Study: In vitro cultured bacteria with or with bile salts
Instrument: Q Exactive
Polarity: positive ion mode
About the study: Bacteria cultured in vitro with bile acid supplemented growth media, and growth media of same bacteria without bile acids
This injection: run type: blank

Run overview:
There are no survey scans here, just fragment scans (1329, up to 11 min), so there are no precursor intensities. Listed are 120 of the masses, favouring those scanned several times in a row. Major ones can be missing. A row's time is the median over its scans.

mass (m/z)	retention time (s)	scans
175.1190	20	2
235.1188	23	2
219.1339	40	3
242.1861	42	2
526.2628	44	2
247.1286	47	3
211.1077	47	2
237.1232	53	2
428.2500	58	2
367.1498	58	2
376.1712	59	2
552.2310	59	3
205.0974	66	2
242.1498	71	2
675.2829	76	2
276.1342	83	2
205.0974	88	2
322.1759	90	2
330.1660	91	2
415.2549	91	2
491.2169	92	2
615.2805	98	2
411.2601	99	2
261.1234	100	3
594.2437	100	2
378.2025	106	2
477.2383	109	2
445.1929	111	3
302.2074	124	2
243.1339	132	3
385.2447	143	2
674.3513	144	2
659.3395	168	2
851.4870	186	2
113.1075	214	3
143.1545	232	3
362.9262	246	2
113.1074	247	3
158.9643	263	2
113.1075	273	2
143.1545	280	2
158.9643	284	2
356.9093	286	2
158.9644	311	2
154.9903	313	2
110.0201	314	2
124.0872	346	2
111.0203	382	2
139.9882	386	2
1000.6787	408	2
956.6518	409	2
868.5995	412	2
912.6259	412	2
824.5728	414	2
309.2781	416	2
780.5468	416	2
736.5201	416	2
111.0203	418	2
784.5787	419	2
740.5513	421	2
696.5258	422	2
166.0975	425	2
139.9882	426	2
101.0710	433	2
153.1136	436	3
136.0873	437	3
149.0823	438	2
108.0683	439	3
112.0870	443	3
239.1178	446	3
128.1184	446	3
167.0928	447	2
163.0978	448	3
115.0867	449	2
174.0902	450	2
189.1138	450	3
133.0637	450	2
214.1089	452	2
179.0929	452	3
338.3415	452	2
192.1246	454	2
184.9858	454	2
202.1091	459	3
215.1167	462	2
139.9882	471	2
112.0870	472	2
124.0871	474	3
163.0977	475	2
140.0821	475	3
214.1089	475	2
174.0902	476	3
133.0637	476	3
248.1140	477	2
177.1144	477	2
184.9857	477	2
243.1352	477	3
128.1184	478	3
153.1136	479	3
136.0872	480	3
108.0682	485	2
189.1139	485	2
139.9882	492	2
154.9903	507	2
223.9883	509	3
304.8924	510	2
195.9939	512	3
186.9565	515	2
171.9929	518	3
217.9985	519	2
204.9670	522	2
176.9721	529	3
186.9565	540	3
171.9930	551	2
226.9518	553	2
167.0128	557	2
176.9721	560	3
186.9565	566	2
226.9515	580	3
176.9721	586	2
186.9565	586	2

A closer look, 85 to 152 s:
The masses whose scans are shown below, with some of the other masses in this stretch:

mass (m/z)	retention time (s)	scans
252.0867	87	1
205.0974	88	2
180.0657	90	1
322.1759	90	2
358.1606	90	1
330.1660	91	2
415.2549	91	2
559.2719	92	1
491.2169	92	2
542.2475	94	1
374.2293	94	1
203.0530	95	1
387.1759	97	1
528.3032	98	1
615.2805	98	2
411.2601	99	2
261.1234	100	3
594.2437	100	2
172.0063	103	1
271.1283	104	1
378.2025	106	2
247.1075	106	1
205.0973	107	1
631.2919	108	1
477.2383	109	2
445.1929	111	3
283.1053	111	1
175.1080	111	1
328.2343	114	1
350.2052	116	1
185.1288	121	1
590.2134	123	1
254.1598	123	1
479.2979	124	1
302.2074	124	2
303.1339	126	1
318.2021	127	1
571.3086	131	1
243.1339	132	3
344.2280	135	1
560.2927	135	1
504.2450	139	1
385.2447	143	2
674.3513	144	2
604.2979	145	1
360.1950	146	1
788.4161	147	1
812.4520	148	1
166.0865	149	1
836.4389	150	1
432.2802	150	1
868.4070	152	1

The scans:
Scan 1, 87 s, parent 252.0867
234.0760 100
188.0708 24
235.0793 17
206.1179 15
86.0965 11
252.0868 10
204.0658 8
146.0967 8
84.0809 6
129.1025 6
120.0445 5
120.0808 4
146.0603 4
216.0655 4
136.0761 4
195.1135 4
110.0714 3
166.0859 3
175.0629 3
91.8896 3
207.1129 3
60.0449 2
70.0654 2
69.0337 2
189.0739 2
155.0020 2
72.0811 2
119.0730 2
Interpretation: C12H14NO5+; most likely C12H13NO5 as [M+H]+. No structure assigned.
Peaks:
- 84.0809: C5H10N+ (loss of C7H4O5)
- 120.0445: C7H6NO+ (loss of C5H8O4)
- 120.0808: C8H10N+ (loss of C4H4O5)
- 146.0967: C10H12N+ (loss of C2H2O5)
- 188.0708: C11H10NO2+ (loss of CH2O2 + H2O)
- 204.0658: C11H10NO3+ (loss of CH4O2)
- 234.0760: C12H12NO4+ (loss of H2O)
- 252.0868: C12H14NO5+ (precursor)
Structure candidates for C12H13NO5 [M+H]+, most likely first:
- 0.10 2,3-bis(hydroxymethyl)-5-methoxy-1-methylindole-4,7-dione, COC1=CC(=O)c2c(c(CO)c(CO)n2C)C1=O
- 0.04 2-(1,3-benzoxazol-2-yl)-5-(hydroxymethyl)oxolane-3,4-diol, OCC1OC(c2nc3ccccc3o2)C(O)C1O
- 0.86 not listed

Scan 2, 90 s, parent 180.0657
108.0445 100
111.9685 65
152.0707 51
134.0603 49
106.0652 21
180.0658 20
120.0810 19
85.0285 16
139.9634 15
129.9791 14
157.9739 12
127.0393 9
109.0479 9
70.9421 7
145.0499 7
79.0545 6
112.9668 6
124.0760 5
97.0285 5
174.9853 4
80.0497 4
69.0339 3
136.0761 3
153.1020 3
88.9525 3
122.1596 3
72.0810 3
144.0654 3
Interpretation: Ion formula C9H10NO3+; adduct and structure open.
Peaks:
- 79.0545: C6H7+ (loss of C3H3NO3)
- 85.0285: C4H5O2+ (loss of C5H5NO)
- 97.0285: C5H5O2+ (loss of C4H5NO)
- 106.0652: C7H8N+ (loss of C2H2O3)
- 108.0445: C6H6NO+ (loss of C3H4O2)
- 124.0760: C7H10NO+ (loss of C2O2)
- 127.0393: C6H7O3+ (loss of C3H3N)
- 134.0603: C8H8NO+ (loss of CH2O2)
- 152.0707: C8H10NO2+ (loss of CO)
- 180.0658: C9H10NO3+ (precursor)
Structure candidates, most likely first:
- 0.09 2-[2-formyl-5-(hydroxymethyl)pyrrol-1-yl]propanoic acid, CC(C(=O)O)n1c(C=O)ccc1CO as [M+H-H2O]+ (in silico)
- 0.08 CC1C(=O)OCc2ccc(C=O)n21 as [M+H]+
- 0.83 not listed

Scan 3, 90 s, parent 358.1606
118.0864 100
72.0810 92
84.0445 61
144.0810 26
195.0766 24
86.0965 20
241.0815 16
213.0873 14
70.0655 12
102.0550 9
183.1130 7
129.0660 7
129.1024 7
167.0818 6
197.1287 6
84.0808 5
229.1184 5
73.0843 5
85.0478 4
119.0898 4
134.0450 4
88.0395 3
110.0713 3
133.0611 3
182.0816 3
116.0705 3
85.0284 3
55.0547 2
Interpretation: Ion formula C15H24N3O7+; adduct and structure open.
Peaks:
- 70.0655: C4H8N+
- 72.0810: C4H10N+
- 84.0445: C4H6NO+
- 84.0808: C5H10N+
- 86.0965: C5H12N+
- 102.0550: C4H8NO2+
- 118.0864: C5H12NO2+
- 129.0660: C5H9N2O2+
- 129.1024: C6H13N2O+
- 144.0810: C10H10N+
- 167.0818: C8H11N2O2+ (loss of C7H13NO5)
- 183.1130: C9H15N2O2+ (loss of C6H9NO5)
- 195.0766: C9H11N2O3+ (loss of C6H13NO4)
- 197.1287: C10H17N2O2+ (loss of C5H7NO5)
- 213.0873: C9H13N2O4+ (loss of C6H11NO3)
- 229.1184: C10H17N2O4+ (loss of C5H7NO3)
- 241.0815: C10H13N2O5+ (loss of C5H11NO2)

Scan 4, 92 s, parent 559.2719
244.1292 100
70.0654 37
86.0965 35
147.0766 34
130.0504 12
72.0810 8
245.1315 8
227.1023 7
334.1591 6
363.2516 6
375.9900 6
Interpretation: C23H39N6O10+; most likely C23H38N6O10 as [M+H]+. No structure assigned. Likely class: Polypeptides.
Peaks:
- 70.0654: C4H8N+
- 72.0810: C4H10N+
- 86.0965: C5H12N+
- 130.0504: C5H8NO3+
- 147.0766: C5H11N2O3+
- 227.1023: C10H15N2O4+
- 244.1292: C10H18N3O4+

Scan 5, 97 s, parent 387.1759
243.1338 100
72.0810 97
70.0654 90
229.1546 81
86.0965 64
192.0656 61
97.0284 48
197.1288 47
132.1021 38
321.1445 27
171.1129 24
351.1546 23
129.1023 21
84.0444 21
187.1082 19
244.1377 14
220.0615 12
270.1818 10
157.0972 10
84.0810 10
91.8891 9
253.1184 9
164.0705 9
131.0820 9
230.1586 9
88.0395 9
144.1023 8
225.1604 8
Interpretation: Best formula C17H26N2O8 as [M+H]+; not identified further.
Peaks:
- 70.0654: C4H8N+
- 72.0810: C4H10N+
- 84.0444: C4H6NO+
- 84.0810: C5H10N+
- 86.0965: C5H12N+
- 88.0395: C3H6NO2+
- 97.0284: C5H5O2+
- 129.1023: C6H13N2O+
- 131.0820: C5H11N2O2+
- 132.1021: C6H14NO2+
- 144.1023: C7H14NO2+
- 157.0972: C7H13N2O2+
- 164.0705: C9H10NO2+
- 171.1129: C8H15N2O2+
- 187.1082: C8H15N2O3+
- 192.0656: C10H10NO3+ (loss of C7H17NO5)
- 197.1288: C10H17N2O2+ (loss of C7H10O6)
- 225.1604: C12H21N2O2+ (loss of C5H6O6)
- 229.1546: C11H21N2O3+ (loss of C6H6O5)
- 243.1338: C11H19N2O4+ (loss of C6H8O4)
- 253.1184: C12H17N2O4+ (loss of C5H10O4)
- 321.1445: C16H21N2O5+
- 351.1546: C17H23N2O6+ (loss of 2 H2O)

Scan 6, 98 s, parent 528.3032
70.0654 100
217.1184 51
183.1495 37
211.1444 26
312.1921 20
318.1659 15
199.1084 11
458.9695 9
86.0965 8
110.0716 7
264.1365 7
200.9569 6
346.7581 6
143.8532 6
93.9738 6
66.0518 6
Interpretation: C24H42N5O8+; most likely C24H41N5O8 as [M+H]+. No structure assigned. Likely class: Polypeptides.
Peaks:
- 70.0654: C4H8N+
- 86.0965: C5H12N+
- 110.0716: C5H8N3+
- 183.1495: C10H19N2O+
- 199.1084: C9H15N2O3+
- 211.1444: C11H19N2O2+
- 217.1184: C9H17N2O4+
- 312.1921: C15H26N3O4+
- 318.1659: C13H24N3O6+
Structure candidates for C24H41N5O8 [M+H]+, most likely first:
- 0.07 CCC(C)C(NC(=O)C1CCCN1)C(=O)NC(C(=O)N1CCCC1C(=O)NC(C(=O)O)C(C)O)C(C)O (in silico)
- 0.03 CC(C)CC(NC(=O)C1CCCN1)C(=O)NC(C(=O)N1CCCC1C(=O)NC(C(=O)O)C(C)O)C(C)O (in silico)
- 0.90 not listed

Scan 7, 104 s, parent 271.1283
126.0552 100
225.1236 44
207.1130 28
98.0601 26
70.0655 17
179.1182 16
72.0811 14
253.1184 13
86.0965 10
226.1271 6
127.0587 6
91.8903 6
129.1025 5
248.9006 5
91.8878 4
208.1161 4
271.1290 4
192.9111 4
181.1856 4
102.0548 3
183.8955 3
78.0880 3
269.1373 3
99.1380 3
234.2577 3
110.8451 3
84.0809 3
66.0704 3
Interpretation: C12H19N2O5+; most likely C12H18N2O5 as [M+H]+. No structure assigned. Likely class: Carboxylic acids and derivatives.
Peaks:
- 70.0655: C4H8N+
- 72.0811: C4H10N+ (loss of C8H9NO5)
- 86.0965: C5H12N+ (loss of C7H7NO5)
- 98.0601: C5H8NO+ (loss of C7H11NO4)
- 126.0552: C6H8NO2+ (loss of C6H11NO3)
- 129.1025: C6H13N2O+ (loss of C6H6O4)
- 179.1182: C10H15N2O+ (loss of C2H4O4)
- 207.1130: C11H15N2O2+ (loss of CH2O2 + H2O)
- 225.1236: C11H17N2O3+ (loss of CH2O2)
- 253.1184: C12H17N2O4+ (loss of H2O)
- 271.1290: C12H19N2O5+ (precursor)
Structure candidates for C12H18N2O5 [M+H]+, most likely first:
- 0.17 CC(C)C(NC(=O)C1CCCC(C(=O)O)=N1)C(=O)O (in silico)
- 0.83 not listed

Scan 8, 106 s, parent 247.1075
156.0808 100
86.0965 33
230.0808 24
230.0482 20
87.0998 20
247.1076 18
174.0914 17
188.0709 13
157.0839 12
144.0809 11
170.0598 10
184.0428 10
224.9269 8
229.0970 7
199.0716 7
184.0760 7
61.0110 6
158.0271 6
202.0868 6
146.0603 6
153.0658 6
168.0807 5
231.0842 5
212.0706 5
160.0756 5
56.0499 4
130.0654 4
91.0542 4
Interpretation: Ion formula C13H15N2O3+; adduct and structure open.
Peaks:
- 56.0499: C3H6N+ (loss of C10H9NO3)
- 91.0542: C7H7+ (loss of C6H8N2O3)
- 130.0654: C9H8N+ (loss of C4H7NO3)
- 144.0809: C10H10N+ (loss of C3H5NO3)
- 146.0603: C9H8NO+ (loss of C4H7NO2)
- 153.0658: C7H9N2O2+ (loss of C6H6O)
- 156.0808: C11H10N+ (loss of C2H5NO3)
- 160.0756: C10H10NO+ (loss of C3H5NO2)
- 168.0807: C12H10N+ (loss of CH5NO3)
- 170.0598: C11H8NO+ (loss of C2H7NO2)
- 174.0914: C11H12NO+ (loss of C2H3NO2)
- 184.0760: C12H10NO+ (loss of CH5NO2)
- 188.0709: C11H10NO2+ (loss of C2H5NO)
- 202.0868: C12H12NO2+ (loss of CH3NO)
- 212.0706: C13H10NO2+ (loss of H2O + NH3)
- 229.0970: C13H13N2O2+ (loss of H2O)
- 230.0808: C13H12NO3+ (loss of NH3)
- 247.1076: C13H15N2O3+ (precursor)

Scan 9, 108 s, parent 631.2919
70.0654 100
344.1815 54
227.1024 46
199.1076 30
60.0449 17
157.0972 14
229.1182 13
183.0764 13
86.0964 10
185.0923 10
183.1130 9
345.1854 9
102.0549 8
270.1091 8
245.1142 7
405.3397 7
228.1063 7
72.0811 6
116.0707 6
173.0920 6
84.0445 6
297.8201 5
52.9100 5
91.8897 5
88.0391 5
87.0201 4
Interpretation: C26H43N6O12+; most likely C26H42N6O12 as [M+H]+. No structure assigned. Likely class: Polypeptides.
Peaks:
- 60.0449: C2H6NO+
- 70.0654: C4H8N+
- 72.0811: C4H10N+
- 84.0445: C4H6NO+
- 86.0964: C5H12N+
- 88.0391: C3H6NO2+
- 102.0549: C4H8NO2+
- 116.0707: C5H10NO2+
- 157.0972: C7H13N2O2+
- 173.0920: C7H13N2O3+
- 183.0764: C8H11N2O3+
- 183.1130: C9H15N2O2+
- 185.0923: C8H13N2O3+
- 199.1076: C9H15N2O3+
- 227.1024: C10H15N2O4+
- 229.1182: C10H17N2O4+
- 270.1091: C11H16N3O5+
- 344.1815: C15H26N3O6+

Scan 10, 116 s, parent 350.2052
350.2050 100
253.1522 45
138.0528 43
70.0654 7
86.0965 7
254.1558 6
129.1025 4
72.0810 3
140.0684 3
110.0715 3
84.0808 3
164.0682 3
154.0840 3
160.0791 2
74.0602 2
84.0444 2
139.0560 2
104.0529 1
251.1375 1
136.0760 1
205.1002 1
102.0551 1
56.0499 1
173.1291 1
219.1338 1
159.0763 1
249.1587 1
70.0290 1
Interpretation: C16H29N3NaO4+; most likely C16H29N3O4 as [M+Na]+. No structure assigned. Likely class: Carboxylic acids and derivatives.
Peaks:
- 70.0654: C4H8N+
- 72.0810: C4H10N+
- 74.0602: C3H8NO+
- 84.0808: C5H10N+
- 86.0965: C5H12N+
- 110.0715: C5H8N3+
- 129.1025: C6H13N2O+
- 138.0528: C5H9NNaO2+
- 140.0684: C5H11NNaO2+
- 154.0840: C6H13NNaO2+ (loss of C10H16N2O2)
- 164.0682: C7H11NNaO2+ (loss of C9H18N2O2)
- 253.1522: C11H22N2NaO3+ (loss of C5H7NO)
- 350.2050: C16H29N3NaO4+ (precursor)
Structure candidates for C16H29N3O4 [M+Na]+, most likely first:
- 0.22 Val-Leu-Pro, CC(C)CC(NC(=O)C(N)C(C)C)C(=O)N1CCCC1C(=O)O
- 0.14 Val-Ile-Pro, CCC(C)C(NC(=O)C(N)C(C)C)C(=O)N1CCCC1C(=O)O
- 0.64 not listed

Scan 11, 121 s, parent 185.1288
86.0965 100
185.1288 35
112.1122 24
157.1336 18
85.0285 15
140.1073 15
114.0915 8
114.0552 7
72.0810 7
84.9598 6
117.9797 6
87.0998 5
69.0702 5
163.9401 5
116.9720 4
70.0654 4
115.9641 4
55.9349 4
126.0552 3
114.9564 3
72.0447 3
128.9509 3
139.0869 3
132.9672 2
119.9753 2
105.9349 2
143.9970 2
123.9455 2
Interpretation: Ion formula C9H17N2O2+; adduct and structure open. Likely class: Carboxylic acids and derivatives.
Peaks:
- 69.0702: C5H9+ (loss of C4H8N2O2)
- 70.0654: C4H8N+ (loss of C5H9NO2)
- 72.0810: C4H10N+ (loss of C5H7NO2)
- 85.0285: C4H5O2+ (loss of C5H12N2)
- 86.0965: C5H12N+ (loss of C4H5NO2)
- 112.1122: C7H14N+ (loss of C2H3NO2)
- 114.0552: C5H8NO2+ (loss of C4H9N)
- 114.0915: C6H12NO+ (loss of C3H5NO)
- 140.1073: C8H14NO+ (loss of CH3NO)
- 157.1336: C8H17N2O+ (loss of CO)
- 185.1288: C9H17N2O2+ (precursor)

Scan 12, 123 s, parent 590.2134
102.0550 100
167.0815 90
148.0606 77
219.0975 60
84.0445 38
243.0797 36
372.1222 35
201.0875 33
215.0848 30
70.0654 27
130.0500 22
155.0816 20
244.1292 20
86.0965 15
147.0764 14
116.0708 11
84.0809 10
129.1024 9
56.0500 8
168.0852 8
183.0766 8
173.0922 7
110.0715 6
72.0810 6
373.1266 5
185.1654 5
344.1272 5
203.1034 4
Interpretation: C23H36N5O11S+; most likely C23H35N5O11S as [M+H]+. No structure assigned. Likely class: Polypeptides.
Peaks:
- 56.0500: C3H6N+
- 70.0654: C4H8N+
- 72.0810: C4H10N+
- 84.0445: C4H6NO+
- 84.0809: C5H10N+
- 86.0965: C5H12N+
- 102.0550: C4H8NO2+
- 110.0715: C5H8N3+
- 116.0708: C5H10NO2+
- 129.1024: C6H13N2O+
- 130.0500: C5H8NO3+
- 147.0764: C5H11N2O3+
- 148.0606: C5H10NO4+
- 155.0816: C7H11N2O2+
- 167.0815: C8H11N2O2+
- 173.0922: C7H13N2O3+
- 183.0766: C8H11N2O3+
- 185.1654: C10H21N2O+
- 201.0875: C8H13N2O4+
- 203.1034: C8H15N2O4+
- 219.0975: C8H15N2O5+
- 244.1292: C10H18N3O4+
- 344.1272: C14H22N3O5S+
- 372.1222: C15H22N3O6S+
Structure candidates for C23H35N5O11S [M+H]+, most likely first:
- 0.23 CSCCC(NC(=O)C1CCC(=O)N1)C(=O)NC(CCC(=O)O)C(=O)NC(C)C(=O)NC(CCC(=O)O)C(=O)O (in silico)
- 0.77 not listed

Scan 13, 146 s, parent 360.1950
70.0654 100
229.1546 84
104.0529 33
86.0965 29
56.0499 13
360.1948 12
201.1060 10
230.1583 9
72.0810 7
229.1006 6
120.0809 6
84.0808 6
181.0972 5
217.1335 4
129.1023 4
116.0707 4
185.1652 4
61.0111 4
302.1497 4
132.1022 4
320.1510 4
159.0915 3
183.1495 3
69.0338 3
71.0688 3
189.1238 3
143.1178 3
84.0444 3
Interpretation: C16H30N3O4S+; most likely C16H29N3O4S as [M+H]+. No structure assigned.
Peaks:
- 56.0499: C3H6N+
- 70.0654: C4H8N+
- 72.0810: C4H10N+
- 84.0808: C5H10N+
- 86.0965: C5H12N+
- 104.0529: C4H10NS+
- 116.0707: C5H10NO2+
- 120.0809: C8H10N+
- 129.1023: C6H13N2O+
- 181.0972: C9H13N2O2+ (loss of C7H17NO2S)
- 185.1652: C10H21N2O+ (loss of C6H9NO3S)
- 201.1060: C9H17N2OS+ (loss of C7H13NO3)
- 217.1335: C13H17N2O+
- 229.1006: C10H17N2O2S+ (loss of C6H13NO2)
- 229.1546: C11H21N2O3+ (loss of C5H9NOS)
- 360.1948: C16H30N3O4S+ (precursor)
Structure candidates for C16H29N3O4S [M+H]+, most likely first:
- 0.20 Met-Pro-Leu, CSCCC(N)C(=O)N1CCCC1C(=O)NC(CC(C)C)C(=O)O
- 0.17 Met-Pro-Ile, CCC(C)C(NC(=O)C1CCCN1C(=O)C(N)CCSC)C(=O)O
- 0.63 not listed

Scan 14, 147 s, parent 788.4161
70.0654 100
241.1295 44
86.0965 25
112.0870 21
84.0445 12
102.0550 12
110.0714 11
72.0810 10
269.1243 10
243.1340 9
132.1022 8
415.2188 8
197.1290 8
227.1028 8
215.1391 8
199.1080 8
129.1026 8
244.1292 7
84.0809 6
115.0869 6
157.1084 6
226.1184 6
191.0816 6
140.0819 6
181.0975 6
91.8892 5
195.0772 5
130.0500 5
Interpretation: Ion formula probably C33H58N9O13+.
Peaks:
- 70.0654: C4H8N+
- 72.0810: C4H10N+
- 84.0445: C4H6NO+
- 84.0809: C5H10N+
- 86.0965: C5H12N+
- 102.0550: C4H8NO2+
- 110.0714: C5H8N3+
- 112.0870: C5H10N3+
- 115.0869: C5H11N2O+
- 129.1026: C6H13N2O+
- 130.0500: C5H8NO3+
- 132.1022: C6H14NO2+
- 140.0819: C6H10N3O+
- 157.1084: C6H13N4O+
- 181.0975: C9H13N2O2+
- 191.0816: C10H11N2O2+
- 195.0772: C9H11N2O3+
- 197.1290: C10H17N2O2+
- 199.1080: C9H15N2O3+
- 215.1391: C10H19N2O3+
- 226.1184: C10H16N3O3+
- 227.1028: C10H15N2O4+
- 241.1295: C10H17N4O3+
- 244.1292: C10H18N3O4+

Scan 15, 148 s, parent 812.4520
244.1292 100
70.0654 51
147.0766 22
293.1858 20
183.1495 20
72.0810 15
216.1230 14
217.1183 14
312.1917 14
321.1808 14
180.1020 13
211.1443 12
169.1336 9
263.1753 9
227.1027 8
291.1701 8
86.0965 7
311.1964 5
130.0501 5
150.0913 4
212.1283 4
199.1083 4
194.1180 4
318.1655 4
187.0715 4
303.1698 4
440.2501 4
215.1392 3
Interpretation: Ion formula probably C36H62N9O12+.
Peaks:
- 70.0654: C4H8N+
- 72.0810: C4H10N+
- 86.0965: C5H12N+
- 130.0501: C5H8NO3+
- 147.0766: C5H11N2O3+
- 150.0913: C9H12NO+
- 169.1336: C9H17N2O+
- 180.1020: C10H14NO2+
- 183.1495: C10H19N2O+
- 211.1443: C11H19N2O2+
- 212.1283: C11H18NO3+
- 216.1230: C10H18NO4+
- 217.1183: C9H17N2O4+
- 227.1027: C10H15N2O4+
- 244.1292: C10H18N3O4+
- 263.1753: C15H23N2O2+
- 291.1701: C16H23N2O3+
- 293.1858: C16H25N2O3+
- 311.1964: C16H27N2O4+
- 312.1917: C15H26N3O4+
- 321.1808: C17H25N2O4+

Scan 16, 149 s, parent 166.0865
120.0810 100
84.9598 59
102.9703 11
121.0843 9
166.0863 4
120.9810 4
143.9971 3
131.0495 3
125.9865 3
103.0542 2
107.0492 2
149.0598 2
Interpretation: [M+H]+ of C9H11NO2; best candidate, uncertain: Phenylalanine, NC(Cc1ccccc1)C(=O)O.
Peaks:
- 120.0810: C8H10N+ (loss of CH2O2)
- 166.0863: C9H12NO2+ (precursor)
Structure candidates for C9H11NO2 [M+H]+, most likely first:
- 0.50 Phenylalanine, NC(Cc1ccccc1)C(=O)O
- 0.50 not listed

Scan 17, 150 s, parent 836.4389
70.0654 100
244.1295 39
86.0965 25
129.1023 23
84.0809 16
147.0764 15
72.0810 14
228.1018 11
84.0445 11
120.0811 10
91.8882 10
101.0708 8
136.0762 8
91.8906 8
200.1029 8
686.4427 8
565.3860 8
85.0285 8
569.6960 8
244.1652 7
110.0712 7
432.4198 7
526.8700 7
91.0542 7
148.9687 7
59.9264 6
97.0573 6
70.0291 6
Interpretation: Fragments with one fitting formula: 147.0764 C5H11N2O3+, 136.0762 C8H10NO+, 129.1023 C6H13N2O+, 120.0811 C8H10N+, 110.0712 C5H8N3+, 101.0708 C4H9N2O+, 91.0542 C7H7+, 86.0965 C5H12N+, 85.0285 C4H5O2+, 84.0809 C5H10N+, 84.0445 C4H6NO+, 72.0810 C4H10N+, 70.0654 C4H8N+, 70.0291 C3H4NO+. Possible markers: 86.0965 (leucine or isoleucine immonium), 84.0809 (lysine or pipecolate immonium), 70.0654 (proline immonium). Formula: undetermined. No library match.

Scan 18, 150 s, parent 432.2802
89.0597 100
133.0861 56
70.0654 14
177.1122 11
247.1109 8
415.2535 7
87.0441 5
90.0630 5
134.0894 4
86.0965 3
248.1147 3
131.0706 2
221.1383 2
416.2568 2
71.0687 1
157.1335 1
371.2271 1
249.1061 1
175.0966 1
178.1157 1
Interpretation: [M+NH4]+ of C18H38O10, probably Nonaethylene glycol, OCCOCCOCCOCCOCCOCCOCCOCCOCCO. Likely class: Organooxygen compounds.
Peaks:
- 87.0441: C4H7O2+
- 89.0597: C4H9O2+
- 133.0861: C6H13O3+
- 177.1122: C8H17O4+
- 415.2535: C18H39O10+ (loss of NH3)
Structure candidates for C18H38O10 [M+NH4]+, most likely first:
- 0.86 Nonaethylene glycol, OCCOCCOCCOCCOCCOCCOCCOCCOCCO
- 0.14 not listed

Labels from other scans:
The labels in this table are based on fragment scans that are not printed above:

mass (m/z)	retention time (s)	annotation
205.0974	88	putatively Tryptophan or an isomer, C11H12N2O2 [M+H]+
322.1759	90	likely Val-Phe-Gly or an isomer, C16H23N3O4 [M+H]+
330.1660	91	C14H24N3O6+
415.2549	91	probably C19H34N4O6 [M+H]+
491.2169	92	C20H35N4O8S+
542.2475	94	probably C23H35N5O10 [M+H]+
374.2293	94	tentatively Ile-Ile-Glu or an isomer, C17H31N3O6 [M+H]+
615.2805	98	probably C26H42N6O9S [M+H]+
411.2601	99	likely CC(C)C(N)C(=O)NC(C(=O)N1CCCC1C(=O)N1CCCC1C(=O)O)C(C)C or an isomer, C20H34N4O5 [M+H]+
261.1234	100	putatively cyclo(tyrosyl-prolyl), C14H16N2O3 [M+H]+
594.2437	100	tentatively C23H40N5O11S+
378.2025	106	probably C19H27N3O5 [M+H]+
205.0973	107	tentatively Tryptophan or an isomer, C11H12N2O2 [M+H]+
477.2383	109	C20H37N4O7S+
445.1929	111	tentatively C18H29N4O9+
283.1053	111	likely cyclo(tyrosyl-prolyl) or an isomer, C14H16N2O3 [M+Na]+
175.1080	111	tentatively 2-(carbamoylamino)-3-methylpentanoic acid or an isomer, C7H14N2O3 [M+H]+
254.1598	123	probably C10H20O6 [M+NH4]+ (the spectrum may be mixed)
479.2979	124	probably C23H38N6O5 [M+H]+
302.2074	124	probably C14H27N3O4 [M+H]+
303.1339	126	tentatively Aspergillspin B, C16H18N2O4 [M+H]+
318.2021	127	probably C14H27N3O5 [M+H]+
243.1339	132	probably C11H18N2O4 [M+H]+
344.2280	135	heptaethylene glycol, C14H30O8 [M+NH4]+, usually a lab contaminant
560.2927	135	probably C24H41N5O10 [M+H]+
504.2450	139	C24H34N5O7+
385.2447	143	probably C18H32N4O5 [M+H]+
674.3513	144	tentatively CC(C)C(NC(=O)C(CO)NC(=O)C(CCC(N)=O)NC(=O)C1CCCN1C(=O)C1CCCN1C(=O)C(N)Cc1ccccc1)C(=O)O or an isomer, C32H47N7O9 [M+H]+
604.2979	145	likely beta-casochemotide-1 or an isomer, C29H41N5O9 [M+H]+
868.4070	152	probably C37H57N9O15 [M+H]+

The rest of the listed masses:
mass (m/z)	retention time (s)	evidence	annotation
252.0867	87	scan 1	probably C12H13NO5 [M+H]+
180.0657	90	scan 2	C9H10NO3+
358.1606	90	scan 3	C15H24N3O7+
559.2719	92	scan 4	probably C23H38N6O10 [M+H]+
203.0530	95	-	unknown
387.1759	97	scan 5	probably C17H26N2O8 [M+H]+
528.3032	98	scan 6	probably C24H41N5O8 [M+H]+
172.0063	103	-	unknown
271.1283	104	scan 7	probably C12H18N2O5 [M+H]+
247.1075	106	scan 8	C13H15N2O3+
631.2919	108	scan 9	probably C26H42N6O12 [M+H]+
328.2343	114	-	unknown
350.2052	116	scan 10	probably C16H29N3O4 [M+Na]+
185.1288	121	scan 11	C9H17N2O2+
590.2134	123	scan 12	probably C23H35N5O11S [M+H]+
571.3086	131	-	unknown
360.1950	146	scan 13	probably C16H29N3O4S [M+H]+
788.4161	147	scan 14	tentatively C33H58N9O13+
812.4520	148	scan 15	tentatively C36H62N9O12+
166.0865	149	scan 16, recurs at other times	tentatively Phenylalanine, C9H11NO2 [M+H]+ (perhaps background, or a peak's tail)
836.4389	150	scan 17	unknown
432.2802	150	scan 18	likely Nonaethylene glycol, C18H38O10 [M+NH4]+, usually a lab contaminant